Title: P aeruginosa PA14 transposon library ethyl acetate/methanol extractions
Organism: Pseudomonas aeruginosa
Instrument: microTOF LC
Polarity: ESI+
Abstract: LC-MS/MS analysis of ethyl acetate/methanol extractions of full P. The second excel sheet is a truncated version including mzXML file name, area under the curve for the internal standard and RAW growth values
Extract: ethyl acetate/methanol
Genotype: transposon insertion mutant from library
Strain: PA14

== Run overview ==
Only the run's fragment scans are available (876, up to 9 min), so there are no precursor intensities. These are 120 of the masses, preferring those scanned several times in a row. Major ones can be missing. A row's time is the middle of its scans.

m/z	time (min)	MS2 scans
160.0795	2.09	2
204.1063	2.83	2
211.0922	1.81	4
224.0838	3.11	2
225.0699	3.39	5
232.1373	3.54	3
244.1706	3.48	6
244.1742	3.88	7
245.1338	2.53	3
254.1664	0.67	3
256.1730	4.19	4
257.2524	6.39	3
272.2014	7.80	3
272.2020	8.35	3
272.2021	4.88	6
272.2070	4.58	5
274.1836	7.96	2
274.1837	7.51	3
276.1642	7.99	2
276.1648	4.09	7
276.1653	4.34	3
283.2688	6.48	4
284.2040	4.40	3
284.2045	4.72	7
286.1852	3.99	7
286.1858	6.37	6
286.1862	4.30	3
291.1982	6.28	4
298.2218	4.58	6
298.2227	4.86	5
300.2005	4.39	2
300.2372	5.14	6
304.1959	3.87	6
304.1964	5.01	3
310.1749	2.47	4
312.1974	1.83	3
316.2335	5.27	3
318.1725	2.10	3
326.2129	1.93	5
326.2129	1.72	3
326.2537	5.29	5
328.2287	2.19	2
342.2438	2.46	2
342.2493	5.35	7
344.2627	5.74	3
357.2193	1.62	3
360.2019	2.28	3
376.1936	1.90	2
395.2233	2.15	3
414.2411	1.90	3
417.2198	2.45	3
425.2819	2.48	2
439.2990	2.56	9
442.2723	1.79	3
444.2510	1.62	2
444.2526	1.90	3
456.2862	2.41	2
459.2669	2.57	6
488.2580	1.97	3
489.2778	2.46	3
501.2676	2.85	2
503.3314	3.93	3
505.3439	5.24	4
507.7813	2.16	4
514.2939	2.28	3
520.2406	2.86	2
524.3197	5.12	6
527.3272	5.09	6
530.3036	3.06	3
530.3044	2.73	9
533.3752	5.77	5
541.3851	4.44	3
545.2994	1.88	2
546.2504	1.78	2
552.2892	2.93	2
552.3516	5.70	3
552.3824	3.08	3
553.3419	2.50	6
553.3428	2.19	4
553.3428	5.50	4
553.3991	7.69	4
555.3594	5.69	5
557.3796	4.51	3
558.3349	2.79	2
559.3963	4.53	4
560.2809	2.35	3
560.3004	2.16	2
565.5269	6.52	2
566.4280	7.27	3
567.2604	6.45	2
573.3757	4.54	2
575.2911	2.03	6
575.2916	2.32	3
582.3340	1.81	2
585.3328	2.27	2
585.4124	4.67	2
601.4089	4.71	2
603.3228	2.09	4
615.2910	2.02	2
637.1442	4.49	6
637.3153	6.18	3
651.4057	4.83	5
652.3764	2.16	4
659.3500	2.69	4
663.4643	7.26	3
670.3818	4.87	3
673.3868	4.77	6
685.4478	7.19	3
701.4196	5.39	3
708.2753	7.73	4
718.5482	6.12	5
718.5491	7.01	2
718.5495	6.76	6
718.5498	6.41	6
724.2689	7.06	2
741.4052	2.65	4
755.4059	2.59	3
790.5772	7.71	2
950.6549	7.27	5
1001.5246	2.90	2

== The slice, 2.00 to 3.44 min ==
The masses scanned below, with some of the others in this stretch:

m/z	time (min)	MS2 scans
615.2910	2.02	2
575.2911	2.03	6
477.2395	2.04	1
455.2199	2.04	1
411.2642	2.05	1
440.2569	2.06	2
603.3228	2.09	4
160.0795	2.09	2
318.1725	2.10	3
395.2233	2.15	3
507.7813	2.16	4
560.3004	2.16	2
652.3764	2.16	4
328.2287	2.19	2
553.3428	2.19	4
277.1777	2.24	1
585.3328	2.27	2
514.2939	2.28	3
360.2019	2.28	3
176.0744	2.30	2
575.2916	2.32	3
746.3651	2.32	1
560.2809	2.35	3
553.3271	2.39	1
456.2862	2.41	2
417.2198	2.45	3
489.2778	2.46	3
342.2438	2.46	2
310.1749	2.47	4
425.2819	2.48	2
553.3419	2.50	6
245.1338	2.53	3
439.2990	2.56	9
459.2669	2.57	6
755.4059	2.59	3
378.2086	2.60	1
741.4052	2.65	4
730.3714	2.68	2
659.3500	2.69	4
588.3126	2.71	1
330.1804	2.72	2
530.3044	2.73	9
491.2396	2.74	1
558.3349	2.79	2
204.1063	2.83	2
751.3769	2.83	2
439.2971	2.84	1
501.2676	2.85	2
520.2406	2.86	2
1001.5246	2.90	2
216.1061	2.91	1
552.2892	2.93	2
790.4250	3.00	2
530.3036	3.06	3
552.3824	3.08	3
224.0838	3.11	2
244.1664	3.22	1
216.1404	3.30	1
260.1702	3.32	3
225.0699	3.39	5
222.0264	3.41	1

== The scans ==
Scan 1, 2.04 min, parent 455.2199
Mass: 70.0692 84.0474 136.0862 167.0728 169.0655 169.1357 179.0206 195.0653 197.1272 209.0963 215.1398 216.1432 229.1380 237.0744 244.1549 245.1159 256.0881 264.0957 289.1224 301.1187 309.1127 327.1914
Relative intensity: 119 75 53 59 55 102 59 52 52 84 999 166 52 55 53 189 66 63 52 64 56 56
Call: C20H31N4O8+; most likely C20H30N4O8 as [M+H]+. No structure assigned. A better scan would help confirm this. Estimated probability 0.84.
Possible structures for C20H30N4O8 [M+H]+ (probability):
- 13% CC(C)C(NC(=O)C1CCCN1C(=O)C(CCC(=O)O)NC(=O)C1CCC(=O)N1)C(=O)O (in silico)
- 87% not listed
Peak assignments:
- 136.0862 C7H10N3+
- 169.0655 C12H9O+
- 197.1272 C10H17N2O2+
- 209.0963 C15H13O+
- 215.1398 C10H19N2O3+
- 244.1549 C12H22NO4+
- 327.1914 C16H27N2O5+

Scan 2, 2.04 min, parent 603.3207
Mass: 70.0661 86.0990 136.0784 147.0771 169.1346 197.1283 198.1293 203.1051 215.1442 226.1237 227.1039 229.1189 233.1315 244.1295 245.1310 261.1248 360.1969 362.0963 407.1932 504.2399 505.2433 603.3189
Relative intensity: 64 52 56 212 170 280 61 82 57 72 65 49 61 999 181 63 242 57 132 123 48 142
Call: Ion formula probably C29H43N6O8+. A better scan would help confirm this. Estimated probability 0.68.
Possible structures for C29H42N6O8 [M+H]+ (probability):
- 24% CC(C)C(N)C(=O)N1CCCC1C(=O)NC(Cc1ccc(O)cc1)C(=O)N1CCCC1C(=O)NC(CCC(N)=O)C(=O)O
- 76% not listed
Peak assignments:
- 70.0661 C4H8N+
- 147.0771 C5H11N2O3+
- 169.1346 C9H17N2O+
- 197.1283 C10H17N2O2+
- 215.1442 C15H19O+
- 226.1237 C15H16NO+
- 233.1315 C18H17+
- 244.1295 C10H18N3O4+
- 360.1969 C24H26NO2+
- 362.0963 C16H16N3O7+
- 603.3189 C29H43N6O8+ (precursor)

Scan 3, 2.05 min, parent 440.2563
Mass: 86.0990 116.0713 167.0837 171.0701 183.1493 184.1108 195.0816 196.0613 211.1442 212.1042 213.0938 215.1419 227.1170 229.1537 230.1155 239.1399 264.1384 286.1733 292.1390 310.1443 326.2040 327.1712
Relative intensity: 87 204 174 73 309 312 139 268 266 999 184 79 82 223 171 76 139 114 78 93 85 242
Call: C20H34N5O6+; most likely C20H33N5O6 as [M+H]+. No structure assigned. A better scan would help confirm this. Estimated probability 0.71.
Peak assignments:
- 116.0713 C5H10NO2+
- 167.0837 C13H11+
- 183.1493 C10H19N2O+
- 184.1108 C13H14N+
- 195.0816 C14H11O+
- 211.1442 C11H19N2O2+
- 215.1419 C15H19O+
- 227.1170 C14H15N2O+
- 229.1537 C11H21N2O3+
- 239.1399 C12H19N2O3+
- 264.1384 C18H18NO+
- 292.1390 C13H18N5O3+
- 327.1712 C19H23N2O3+

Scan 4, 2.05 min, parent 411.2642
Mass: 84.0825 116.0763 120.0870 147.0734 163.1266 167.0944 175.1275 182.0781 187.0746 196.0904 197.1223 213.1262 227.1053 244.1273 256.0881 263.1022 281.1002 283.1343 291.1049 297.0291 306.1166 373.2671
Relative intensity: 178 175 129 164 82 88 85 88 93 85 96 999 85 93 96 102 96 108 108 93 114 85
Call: C20H35N4O5+; most likely C20H34N4O5 as [M+H]+. No structure assigned. A better scan would help confirm this. Estimated probability 0.77.
Possible structures for C20H34N4O5 [M+H]+ (probability):
- 28% CC(C)C(N)C(=O)NC(C(=O)N1CCCC1C(=O)N1CCCC1C(=O)O)C(C)C
- 6% CC(C)C(N)C(=O)N1CCCC1C(=O)OC(=O)C1CCCN1C(=O)C(N)C(C)C
- 3% Pro-Val-Val-Pro, CC(C)C(NC(=O)C1CCCN1)C(=O)NC(C(=O)N1CCCC1C(=O)O)C(C)C
- 63% not listed
Peak assignments:
- 84.0825 C5H10N+
- 182.0781 C4H12N3O5+
- 187.0746 C12H11O2+
- 196.0904 C5H14N3O5+
- 197.1223 C5H17N4O4+
- 213.1262 C15H17O+
- 244.1273 C10H18N3O4+

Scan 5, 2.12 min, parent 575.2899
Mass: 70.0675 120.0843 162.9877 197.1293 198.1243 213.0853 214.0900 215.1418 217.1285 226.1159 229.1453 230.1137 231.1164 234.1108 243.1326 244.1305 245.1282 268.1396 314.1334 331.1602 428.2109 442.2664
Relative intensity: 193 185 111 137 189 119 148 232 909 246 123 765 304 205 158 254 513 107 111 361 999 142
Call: [M+H]+ of C27H38N6O8; a weak lead is NC(=O)CCC(NC(=O)C1CCCN1C(=O)C1CCCN1C(=O)C(N)Cc1ccccc1)C(=O)NC(CO)C(=O)O or something close to it. A better scan would help confirm this. Estimated probability 0.58.
Peak assignments:
- 162.9877 C4H3O7+
- 197.1293 C10H17N2O2+
- 198.1243 C9H16N3O2+
- 215.1418 C15H19O+
- 217.1285 C8H17N4O3+
- 230.1137 C9H16N3O4+
- 245.1282 C14H17N2O2+

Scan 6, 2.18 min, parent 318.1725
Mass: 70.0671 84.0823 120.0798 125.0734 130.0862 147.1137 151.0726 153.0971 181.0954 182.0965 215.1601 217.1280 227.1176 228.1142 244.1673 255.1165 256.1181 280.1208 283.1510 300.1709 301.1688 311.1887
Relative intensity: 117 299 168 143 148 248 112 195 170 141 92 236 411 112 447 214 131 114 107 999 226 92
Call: Ion formula probably C18H24NO4+. A better scan would help confirm this. Some main peaks are unassigned, so the spectrum may be mixed.

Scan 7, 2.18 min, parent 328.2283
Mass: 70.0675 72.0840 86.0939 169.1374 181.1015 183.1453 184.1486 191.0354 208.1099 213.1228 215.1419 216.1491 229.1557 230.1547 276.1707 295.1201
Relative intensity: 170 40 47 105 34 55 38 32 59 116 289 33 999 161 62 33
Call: [M+H]+ of C16H29N3O4; a weak lead is Ile-Pro-Val, CCC(C)C(N)C(=O)N1CCCC1C(=O)NC(C(=O)O)C(C)C or something close to it. Estimated probability 0.52. Class: Carboxylic acids and derivatives.
Peak assignments:
- 213.1228 C10H17N2O3+
- 215.1419 C15H19O+
- 229.1557 C11H21N2O3+
- 230.1547 C15H20NO+
- 276.1707 C15H22N3O2+

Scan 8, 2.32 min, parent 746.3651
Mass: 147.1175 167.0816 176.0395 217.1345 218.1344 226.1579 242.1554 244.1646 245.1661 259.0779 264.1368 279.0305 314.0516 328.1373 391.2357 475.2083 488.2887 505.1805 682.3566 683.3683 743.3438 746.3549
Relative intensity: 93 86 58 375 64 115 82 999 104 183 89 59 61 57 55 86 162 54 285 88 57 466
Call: C35H52N7O9S+; most likely C35H51N7O9S as [M+H]+. No structure assigned. Estimated probability 0.88.
Possible structures for C35H51N7O9S [M+H]+ (probability):
- 22% CS(=O)CCC(NC(=O)C1CCC(=O)N1)C(=O)N1CCCC1C(=O)NC(Cc1ccccc1)C(=O)N1CCCC1C(=O)NC(CCCCN)C(=O)O (in silico)
- 78% not listed
Peak assignments:
- 147.1175 C11H15+
- 167.0816 C8H11N2O2+
- 226.1579 C16H20N+
- 244.1646 C11H22N3O3+
- 683.3683 C35H51N6O8+
- 746.3549 C35H52N7O9S+ (precursor)

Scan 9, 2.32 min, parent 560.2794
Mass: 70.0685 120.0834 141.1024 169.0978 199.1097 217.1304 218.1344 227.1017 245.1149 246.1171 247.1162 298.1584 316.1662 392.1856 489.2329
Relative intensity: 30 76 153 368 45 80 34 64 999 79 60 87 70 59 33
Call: [M+H]+ of C27H37N5O8; probably CC(N)C(=O)N1CCCC1C(=O)NC(Cc1ccccc1)C(=O)N1CCCC1C(=O)NC(CCC(=O)O)C(=O)O or a near isomer. Estimated probability 0.76.
Peak assignments:
- 141.1024 C7H13N2O+
- 169.0978 C8H13N2O2+
- 217.1304 C8H17N4O3+
- 227.1017 C10H15N2O4+

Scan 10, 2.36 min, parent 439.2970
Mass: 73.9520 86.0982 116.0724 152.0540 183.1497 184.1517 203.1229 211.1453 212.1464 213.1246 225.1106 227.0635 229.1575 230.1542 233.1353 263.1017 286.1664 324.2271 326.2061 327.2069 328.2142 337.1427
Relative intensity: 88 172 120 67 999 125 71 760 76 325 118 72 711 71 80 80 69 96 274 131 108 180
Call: C22H39N4O5+; most likely C22H38N4O5 as [M+H]+. No structure assigned. A better scan would help confirm this. Estimated probability 0.85.
Possible structures for C22H38N4O5 [M+H]+ (probability):
- 6% CCC(C)C(N)C(=O)N1CCCC1C(=O)NC(CC(C)C)C(=O)N1CCCC1C(=O)O (in silico)
- 5% CC(C)CC(N)C(=O)N1CCCC1C(=O)NC(CC(C)C)C(=O)N1CCCC1C(=O)O (in silico)
- 3% CCC(C)C(NC(=O)C1CCCN1C(=O)C(N)CC(C)C)C(=O)N1CCCC1C(=O)O (in silico)
- 86% not listed
Peak assignments:
- 86.0982 C5H12N+
- 116.0724 C5H10NO2+
- 183.1497 C10H19N2O+
- 211.1453 C11H19N2O2+
- 213.1246 C10H17N2O3+
- 225.1106 C12H17O4+
- 227.0635 C9H11N2O5+
- 229.1575 C16H21O+
- 230.1542 C15H20NO+
- 286.1664 C14H24NO5+
- 324.2271 C17H30N3O3+
- 326.2061 C16H28N3O4+

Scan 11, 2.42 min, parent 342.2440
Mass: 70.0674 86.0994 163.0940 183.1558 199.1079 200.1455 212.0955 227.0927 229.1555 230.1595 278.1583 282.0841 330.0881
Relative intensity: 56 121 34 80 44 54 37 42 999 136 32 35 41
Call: Ion formula probably C22H32NO2+. A better scan would help confirm this. Some main peaks are unassigned, so the spectrum may be mixed.

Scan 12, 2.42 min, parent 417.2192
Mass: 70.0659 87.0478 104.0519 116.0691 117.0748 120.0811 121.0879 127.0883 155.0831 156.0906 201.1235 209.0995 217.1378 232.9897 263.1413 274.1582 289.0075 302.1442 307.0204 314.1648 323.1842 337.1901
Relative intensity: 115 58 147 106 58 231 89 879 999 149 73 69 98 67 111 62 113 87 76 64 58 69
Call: C21H29N4O5+; most likely C21H28N4O5 as [M+H]+. No structure assigned. A better scan would help confirm this. Estimated probability 0.87.
Possible structures for C21H28N4O5 [M+H]+ (probability):
- 12% NCC(=O)N1CCCC1C(=O)NC(Cc1ccccc1)C(=O)N1CCCC1C(=O)O (in silico)
- 88% not listed
Peak assignments:
- 70.0659 C4H8N+
- 120.0811 C8H10N+
- 127.0883 C6H11N2O+
- 155.0831 C7H11N2O2+
- 201.1235 C9H17N2O3+

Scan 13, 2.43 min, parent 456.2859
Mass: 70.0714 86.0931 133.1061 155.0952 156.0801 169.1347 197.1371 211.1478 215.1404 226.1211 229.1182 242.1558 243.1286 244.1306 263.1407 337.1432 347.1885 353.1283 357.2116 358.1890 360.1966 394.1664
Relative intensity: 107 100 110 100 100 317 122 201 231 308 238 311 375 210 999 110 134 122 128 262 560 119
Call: C21H38N5O6+; most likely C21H37N5O6 as [M+H]+. No structure assigned. A better scan would help confirm this. Estimated probability 0.87.
Possible structures for C21H37N5O6 [M+H]+ (probability):
- 12% CC(C)CC(NC(=O)C(CCC(N)=O)NC(=O)C1CCCN1C(=O)C(N)C(C)C)C(=O)O (in silico)
- 4% CCC(C)C(NC(=O)C(CCC(N)=O)NC(=O)C1CCCN1C(=O)C(N)C(C)C)C(=O)O (in silico)
- 84% not listed
Peak assignments:
- 156.0801 C11H10N+
- 169.1347 C9H17N2O+
- 211.1478 C16H19+
- 215.1404 C10H19N2O3+
- 229.1182 C10H17N2O4+
- 242.1558 C16H20NO+
- 243.1286 C6H19N4O6+
- 357.2116 C16H29N4O5+
- 358.1890 C18H24N5O3+

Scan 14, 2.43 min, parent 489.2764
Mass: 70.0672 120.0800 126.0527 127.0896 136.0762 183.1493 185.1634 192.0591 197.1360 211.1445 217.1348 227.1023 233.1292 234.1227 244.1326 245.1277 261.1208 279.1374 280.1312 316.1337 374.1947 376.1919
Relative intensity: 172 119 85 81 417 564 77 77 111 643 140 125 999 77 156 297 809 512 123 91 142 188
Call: Ion formula probably C25H37N4O6+. A better scan would help confirm this. Estimated probability 0.71.
Possible structures for C25H36N4O6 [M+H]+ (probability):
- 21% CC(C)CC(N)C(=O)N1CCCC1C(=O)NC(Cc1ccc(O)cc1)C(=O)N1CCCC1C(=O)O
- 3% CCC(C)C(N)C(=O)N1CCCC1C(=O)NC(Cc1ccc(O)cc1)C(=O)N1CCCC1C(=O)O (in silico)
- 76% not listed
Peak assignments:
- 120.0800 C8H10N+
- 136.0762 C8H10NO+
- 183.1493 C10H19N2O+
- 185.1634 C10H21N2O+
- 211.1445 C11H19N2O2+
- 217.1348 C13H17N2O+
- 227.1023 C10H15N2O4+
- 233.1292 C13H17N2O2+
- 234.1227 C12H16N3O2+
- 244.1326 C15H18NO2+
- 245.1277 C14H17N2O2+
- 279.1374 C19H19O2+
- 374.1947 C21H28NO5+
- 376.1919 C24H26NO3+

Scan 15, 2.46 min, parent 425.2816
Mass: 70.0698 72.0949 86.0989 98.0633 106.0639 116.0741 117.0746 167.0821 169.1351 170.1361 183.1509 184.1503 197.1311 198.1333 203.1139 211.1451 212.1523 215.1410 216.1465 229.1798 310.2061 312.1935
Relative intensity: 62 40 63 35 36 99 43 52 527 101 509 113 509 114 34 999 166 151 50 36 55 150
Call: C21H37N4O5+; most likely C21H36N4O5 as [M+H]+. No structure assigned. A better scan would help confirm this. Estimated probability 0.84.
Possible structures for C21H36N4O5 [M+H]+ (probability):
- 12% CC(C)CC(N)C(=O)N1CCCC1C(=O)NC(C(=O)N1CCCC1C(=O)O)C(C)C (in silico)
- 4% CCC(C)C(N)C(=O)N1CCCC1C(=O)NC(C(=O)N1CCCC1C(=O)O)C(C)C (in silico)
- 84% not listed
Peak assignments:
- 167.0821 C8H11N2O2+
- 169.1351 C9H17N2O+
- 183.1509 C10H19N2O+
- 197.1311 C15H17+
- 211.1451 C11H19N2O2+

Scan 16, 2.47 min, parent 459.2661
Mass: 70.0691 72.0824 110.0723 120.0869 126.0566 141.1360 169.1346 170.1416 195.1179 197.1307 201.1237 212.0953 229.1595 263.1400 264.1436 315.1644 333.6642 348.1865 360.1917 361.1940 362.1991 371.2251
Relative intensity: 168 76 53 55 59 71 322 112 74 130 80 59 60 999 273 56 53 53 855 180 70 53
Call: Ion formula probably C24H35N4O5+. A better scan would help confirm this. Estimated probability 0.77.
Peak assignments:
- 72.0824 C4H10N+
- 110.0723 C5H8N3+
- 126.0566 C6H8NO2+
- 169.1346 C9H17N2O+
- 195.1179 C15H15+
- 201.1237 C9H17N2O3+
- 229.1595 C16H21O+
- 315.1644 C13H23N4O5+
- 360.1917 C19H26N3O4+

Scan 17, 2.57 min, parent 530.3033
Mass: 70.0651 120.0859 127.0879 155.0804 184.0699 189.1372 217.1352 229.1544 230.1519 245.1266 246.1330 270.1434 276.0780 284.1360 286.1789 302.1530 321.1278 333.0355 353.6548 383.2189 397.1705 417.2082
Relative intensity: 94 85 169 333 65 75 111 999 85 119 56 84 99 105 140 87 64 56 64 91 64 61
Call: [M+H]+ of C27H39N5O6; a weak lead is CCC(C)C(NC(=O)C1CCCN1C(=O)CNC(=O)C1CCCN1C(=O)C(N)Cc1ccccc1)C(=O)O or something close to it. Estimated probability 0.52. Class: Polypeptides. A better scan would help confirm this.
Possible structures for C27H39N5O6 [M+H]+ (probability):
- 33% CCC(C)C(NC(=O)C1CCCN1C(=O)CNC(=O)C1CCCN1C(=O)C(N)Cc1ccccc1)C(=O)O
- 7% CC(C)CC(NC(=O)C1CCCN1C(=O)CNC(=O)C1CCCN1C(=O)C(N)Cc1ccccc1)C(=O)O (in silico)
- 3% CCC(C)C(NC(=O)C1CCCN1C(=O)C(Cc1ccccc1)NC(=O)C1CCCN1C(=O)CN)C(=O)O
- 57% not listed
Peak assignments:
- 70.0651 C4H8N+
- 127.0879 C6H11N2O+
- 155.0804 C7H11N2O2+
- 184.0699 C7H10N3O3+
- 189.1372 C12H17N2+
- 217.1352 C13H17N2O+
- 229.1544 C11H21N2O3+
- 302.1530 C16H20N3O3+
- 417.2082 C21H29N4O5+

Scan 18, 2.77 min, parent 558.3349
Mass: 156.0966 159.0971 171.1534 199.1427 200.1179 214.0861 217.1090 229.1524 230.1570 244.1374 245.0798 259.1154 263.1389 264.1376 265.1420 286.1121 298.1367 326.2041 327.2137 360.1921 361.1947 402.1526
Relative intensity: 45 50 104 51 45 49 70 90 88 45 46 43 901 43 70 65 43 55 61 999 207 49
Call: C29H44N5O6+; most likely C29H43N5O6 as [M+H]+. No structure assigned. A better scan would help confirm this. Estimated probability 0.85.
Peak assignments:
- 200.1179 C12H14N3+
- 214.0861 C13H12NO2+
- 229.1524 C11H21N2O3+
- 259.1154 C12H19O6+
- 263.1389 C14H19N2O3+
- 264.1376 C18H18NO+
- 286.1121 C10H16N5O5+
- 327.2137 C18H31O5+
- 360.1921 C19H26N3O4+

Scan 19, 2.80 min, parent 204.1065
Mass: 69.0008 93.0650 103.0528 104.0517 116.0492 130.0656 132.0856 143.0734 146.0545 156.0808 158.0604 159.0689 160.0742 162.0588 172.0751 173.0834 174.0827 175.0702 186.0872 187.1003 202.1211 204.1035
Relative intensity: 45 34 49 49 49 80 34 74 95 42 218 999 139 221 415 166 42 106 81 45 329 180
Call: Reads as calcium adduct ion (CaC9H19NNa+). Estimated probability 0.77.

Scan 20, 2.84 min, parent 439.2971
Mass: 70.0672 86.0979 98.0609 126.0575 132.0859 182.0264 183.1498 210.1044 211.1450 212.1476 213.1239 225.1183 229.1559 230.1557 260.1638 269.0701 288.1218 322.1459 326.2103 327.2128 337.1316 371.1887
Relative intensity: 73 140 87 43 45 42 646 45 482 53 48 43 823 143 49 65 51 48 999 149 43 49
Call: Ion formula probably C22H39N4O5+. A better scan would help confirm this. Estimated probability 0.67.
Peak assignments:
- 86.0979 C5H12N+
- 98.0609 C5H8NO+
- 183.1498 C10H19N2O+
- 211.1450 C11H19N2O2+
- 213.1239 C10H17N2O3+
- 225.1183 C6H17N4O5+
- 230.1557 C15H20NO+
- 260.1638 C16H22NO2+

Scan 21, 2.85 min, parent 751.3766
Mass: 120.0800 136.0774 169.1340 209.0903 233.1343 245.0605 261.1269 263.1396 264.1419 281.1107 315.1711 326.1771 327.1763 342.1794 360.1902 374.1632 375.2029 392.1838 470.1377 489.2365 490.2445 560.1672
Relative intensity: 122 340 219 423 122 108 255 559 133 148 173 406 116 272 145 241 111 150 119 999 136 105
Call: [M+H]+ of C38H50N6O10; a weak lead is CC(C)C(NC(=O)C1CCCN1C(=O)C(N)Cc1ccc(O)cc1)C(=O)NC(CCC(=O)O)C(=O)N1CCCC1C(=O)NC(Cc1ccccc1)C(=O)O or something close to it. A better scan would help confirm this. Estimated probability 0.52.
Peak assignments:
- 120.0800 C8H10N+
- 136.0774 C8H10NO+
- 169.1340 C9H17N2O+
- 261.1269 C19H17O+
- 263.1396 C14H19N2O3+

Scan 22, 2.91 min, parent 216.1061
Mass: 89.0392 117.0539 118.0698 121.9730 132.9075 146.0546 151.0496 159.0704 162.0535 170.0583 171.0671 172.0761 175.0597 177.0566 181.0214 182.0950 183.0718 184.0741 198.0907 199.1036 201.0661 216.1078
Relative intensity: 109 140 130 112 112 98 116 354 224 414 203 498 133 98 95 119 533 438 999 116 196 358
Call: Reads as calcium adduct ion (CaC12H18N+). A better scan would help confirm this. Estimated probability 0.71.

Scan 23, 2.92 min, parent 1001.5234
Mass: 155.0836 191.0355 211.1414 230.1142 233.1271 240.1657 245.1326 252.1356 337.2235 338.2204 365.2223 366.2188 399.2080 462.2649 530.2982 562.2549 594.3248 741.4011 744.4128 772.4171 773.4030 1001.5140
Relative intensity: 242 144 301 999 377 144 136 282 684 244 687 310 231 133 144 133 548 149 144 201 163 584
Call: Ion formula probably C50H69N10O12+. A better scan would help confirm this. Estimated probability 0.72.
Possible structures for C50H68N10O12 [M+H]+ (probability):
- 13% CCC(C)C(NC(=O)C1CCCN1C(=O)CNC(=O)C1CCCN1C(=O)C(Cc1ccccc1)NC(=O)C1CCCN1C(=O)C(N)Cc1ccc(O)cc1)C(=O)N1CCCC1C(=O)NC(CC(N)=O)C(=O)O
- 87% not listed
Peak assignments:
- 155.0836 C12H11+
- 1001.5140 C50H69N10O12+ (precursor)

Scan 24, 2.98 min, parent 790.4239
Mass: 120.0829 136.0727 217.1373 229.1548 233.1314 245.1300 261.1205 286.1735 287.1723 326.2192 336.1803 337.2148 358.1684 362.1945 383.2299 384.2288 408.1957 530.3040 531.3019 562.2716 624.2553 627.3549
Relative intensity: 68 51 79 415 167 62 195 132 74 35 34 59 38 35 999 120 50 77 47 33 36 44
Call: Ion formula probably C41H56N7O9+. A better scan would help confirm this. Estimated probability 0.52.
Possible structures for C41H55N7O9 [M+H]+ (probability):
- 30% CCC(C)C(NC(=O)C1CCCN1C(=O)CNC(=O)C1CCCN1C(=O)C(Cc1ccccc1)NC(=O)C1CCCN1C(=O)C(N)Cc1ccc(O)cc1)C(=O)O
- 70% not listed
Peak assignments:
- 136.0727 C3H10N3O3+
- 229.1548 C11H21N2O3+
- 233.1314 C18H17+

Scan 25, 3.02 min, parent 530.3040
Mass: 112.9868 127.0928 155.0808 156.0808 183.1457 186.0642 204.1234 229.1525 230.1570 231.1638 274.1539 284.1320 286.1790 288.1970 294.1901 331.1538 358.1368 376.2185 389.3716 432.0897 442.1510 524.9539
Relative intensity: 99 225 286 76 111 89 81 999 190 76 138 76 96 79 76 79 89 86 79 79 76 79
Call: [M+H]+ of C27H39N5O6; a weak lead is CCC(C)C(NC(=O)C1CCCN1C(=O)CNC(=O)C1CCCN1C(=O)C(N)Cc1ccccc1)C(=O)O or something close to it. A better scan would help confirm this. Estimated probability 0.51.
Possible structures for C27H39N5O6 [M+H]+ (probability):
- 29% CCC(C)C(NC(=O)C1CCCN1C(=O)CNC(=O)C1CCCN1C(=O)C(N)Cc1ccccc1)C(=O)O
- 7% CC(C)CC(NC(=O)C1CCCN1C(=O)CNC(=O)C1CCCN1C(=O)C(N)Cc1ccccc1)C(=O)O (in silico)
- 3% CCC(C)C(NC(=O)C1CCCN1C(=O)C(Cc1ccccc1)NC(=O)C1CCCN1C(=O)CN)C(=O)O
- 61% not listed
Peak assignments:
- 112.9868 C4HO4+
- 155.0808 C7H11N2O2+
- 156.0808 C11H10N+
- 229.1525 C11H21N2O3+
- 288.1970 C18H26NO2+
- 331.1538 C19H23O5+
- 358.1368 C18H20N3O5+

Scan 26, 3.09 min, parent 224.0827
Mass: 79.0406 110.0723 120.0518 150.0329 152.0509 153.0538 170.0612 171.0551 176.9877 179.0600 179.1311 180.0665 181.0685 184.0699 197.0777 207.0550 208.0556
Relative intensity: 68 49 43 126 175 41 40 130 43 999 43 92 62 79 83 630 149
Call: Likely phenazine-1-carboxamide, NC(=O)c1cccc2nc3ccccc3nc12 (C13H9N3O, [M+H]+). Estimated probability 0.90.
Possible structures for C13H9N3O [M+H]+ (probability):
- 90% phenazine-1-carboxamide, NC(=O)c1cccc2nc3ccccc3nc12
- 10% not listed
Peak assignments:
- 152.0509 C11H6N+
- 171.0551 C10H7N2O+
- 179.0600 C12H7N2+
- 207.0550 C13H7N2O+

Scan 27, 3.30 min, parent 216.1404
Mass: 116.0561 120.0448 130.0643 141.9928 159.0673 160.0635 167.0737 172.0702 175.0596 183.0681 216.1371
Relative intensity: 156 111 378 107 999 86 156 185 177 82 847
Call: C14H18NO+; most likely C14H17NO as [M+H]+. No structure assigned. A better scan would help confirm this. Estimated probability 0.75.
Peak assignments:
- 120.0448 C7H6NO+
- 130.0643 C9H8N+
- 216.1371 C14H18NO+ (precursor)

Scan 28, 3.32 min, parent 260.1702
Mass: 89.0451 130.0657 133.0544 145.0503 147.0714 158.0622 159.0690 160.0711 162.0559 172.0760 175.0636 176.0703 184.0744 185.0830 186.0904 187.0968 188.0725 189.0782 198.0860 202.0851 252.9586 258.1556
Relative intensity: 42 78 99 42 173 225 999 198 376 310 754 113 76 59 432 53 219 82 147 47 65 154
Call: Reads as calcium adduct ion (CaC15H26N+). Estimated probability 0.82.

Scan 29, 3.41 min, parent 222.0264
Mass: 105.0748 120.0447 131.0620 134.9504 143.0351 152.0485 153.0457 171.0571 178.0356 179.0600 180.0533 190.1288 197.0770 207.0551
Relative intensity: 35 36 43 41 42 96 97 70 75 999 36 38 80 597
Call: Reads as calcium adduct ion (CaC9H12NOS+). Estimated probability 0.74.

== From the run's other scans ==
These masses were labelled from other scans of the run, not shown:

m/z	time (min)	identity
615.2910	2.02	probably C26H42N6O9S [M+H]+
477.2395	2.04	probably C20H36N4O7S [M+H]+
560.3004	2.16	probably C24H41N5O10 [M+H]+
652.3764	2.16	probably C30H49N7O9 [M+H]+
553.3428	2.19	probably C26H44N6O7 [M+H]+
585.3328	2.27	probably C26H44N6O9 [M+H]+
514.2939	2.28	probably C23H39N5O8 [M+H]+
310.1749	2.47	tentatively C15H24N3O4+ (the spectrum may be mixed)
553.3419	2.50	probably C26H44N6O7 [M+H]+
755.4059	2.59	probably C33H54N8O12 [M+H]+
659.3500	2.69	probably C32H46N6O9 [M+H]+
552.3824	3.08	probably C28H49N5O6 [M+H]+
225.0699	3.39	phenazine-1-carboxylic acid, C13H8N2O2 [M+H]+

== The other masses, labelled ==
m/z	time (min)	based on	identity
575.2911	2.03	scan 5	tentatively NC(=O)CCC(NC(=O)C1CCCN1C(=O)C1CCCN1C(=O)C(N)Cc1ccccc1)C(=O)NC(CO)C(=O)O or an isomer, C27H38N6O8 [M+H]+
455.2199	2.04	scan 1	probably C20H30N4O8 [M+H]+
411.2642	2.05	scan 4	probably C20H34N4O5 [M+H]+
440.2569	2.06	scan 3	probably C20H33N5O6 [M+H]+
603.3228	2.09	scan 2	tentatively C29H43N6O8+
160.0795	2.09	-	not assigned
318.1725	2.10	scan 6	tentatively C18H24NO4+ (the spectrum may be mixed)
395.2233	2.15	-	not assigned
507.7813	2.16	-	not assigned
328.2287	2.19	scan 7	tentatively Ile-Pro-Val or an isomer, C16H29N3O4 [M+H]+
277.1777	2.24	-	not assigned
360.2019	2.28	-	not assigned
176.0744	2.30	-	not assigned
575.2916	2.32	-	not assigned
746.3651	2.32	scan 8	probably C35H51N7O9S [M+H]+
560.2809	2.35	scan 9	likely CC(N)C(=O)N1CCCC1C(=O)NC(Cc1ccccc1)C(=O)N1CCCC1C(=O)NC(CCC(=O)O)C(=O)O or an isomer, C27H37N5O8 [M+H]+
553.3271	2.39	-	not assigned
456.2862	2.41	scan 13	probably C21H37N5O6 [M+H]+
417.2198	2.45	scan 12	probably C21H28N4O5 [M+H]+
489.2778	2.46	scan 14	tentatively C25H37N4O6+
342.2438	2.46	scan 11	tentatively C22H32NO2+ (the spectrum may be mixed)
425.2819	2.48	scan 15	probably C21H36N4O5 [M+H]+
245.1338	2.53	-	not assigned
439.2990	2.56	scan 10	probably C22H38N4O5 [M+H]+
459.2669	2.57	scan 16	tentatively C24H35N4O5+
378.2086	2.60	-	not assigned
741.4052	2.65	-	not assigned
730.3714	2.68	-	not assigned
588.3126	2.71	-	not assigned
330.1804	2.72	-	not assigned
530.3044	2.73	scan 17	tentatively CCC(C)C(NC(=O)C1CCCN1C(=O)CNC(=O)C1CCCN1C(=O)C(N)Cc1ccccc1)C(=O)O or an isomer, C27H39N5O6 [M+H]+
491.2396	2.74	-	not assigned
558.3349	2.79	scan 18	probably C29H43N5O6 [M+H]+
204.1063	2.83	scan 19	probably a calcium adduct ion
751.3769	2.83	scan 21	tentatively CC(C)C(NC(=O)C1CCCN1C(=O)C(N)Cc1ccc(O)cc1)C(=O)NC(CCC(=O)O)C(=O)N1CCCC1C(=O)NC(Cc1ccccc1)C(=O)O or an isomer, C38H50N6O10 [M+H]+
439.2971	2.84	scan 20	tentatively C22H39N4O5+
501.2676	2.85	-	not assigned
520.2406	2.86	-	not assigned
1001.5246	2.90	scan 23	tentatively C50H69N10O12+
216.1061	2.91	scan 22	probably a calcium adduct ion
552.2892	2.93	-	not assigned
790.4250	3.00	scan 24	tentatively C41H56N7O9+
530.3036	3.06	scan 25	tentatively CCC(C)C(NC(=O)C1CCCN1C(=O)CNC(=O)C1CCCN1C(=O)C(N)Cc1ccccc1)C(=O)O or an isomer, C27H39N5O6 [M+H]+
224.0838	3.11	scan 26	likely phenazine-1-carboxamide, C13H9N3O [M+H]+
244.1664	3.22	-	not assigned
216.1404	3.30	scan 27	probably C14H17NO [M+H]+
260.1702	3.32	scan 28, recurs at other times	probably a calcium adduct ion (perhaps background, or a peak's tail)
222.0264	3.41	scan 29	probably a calcium adduct ion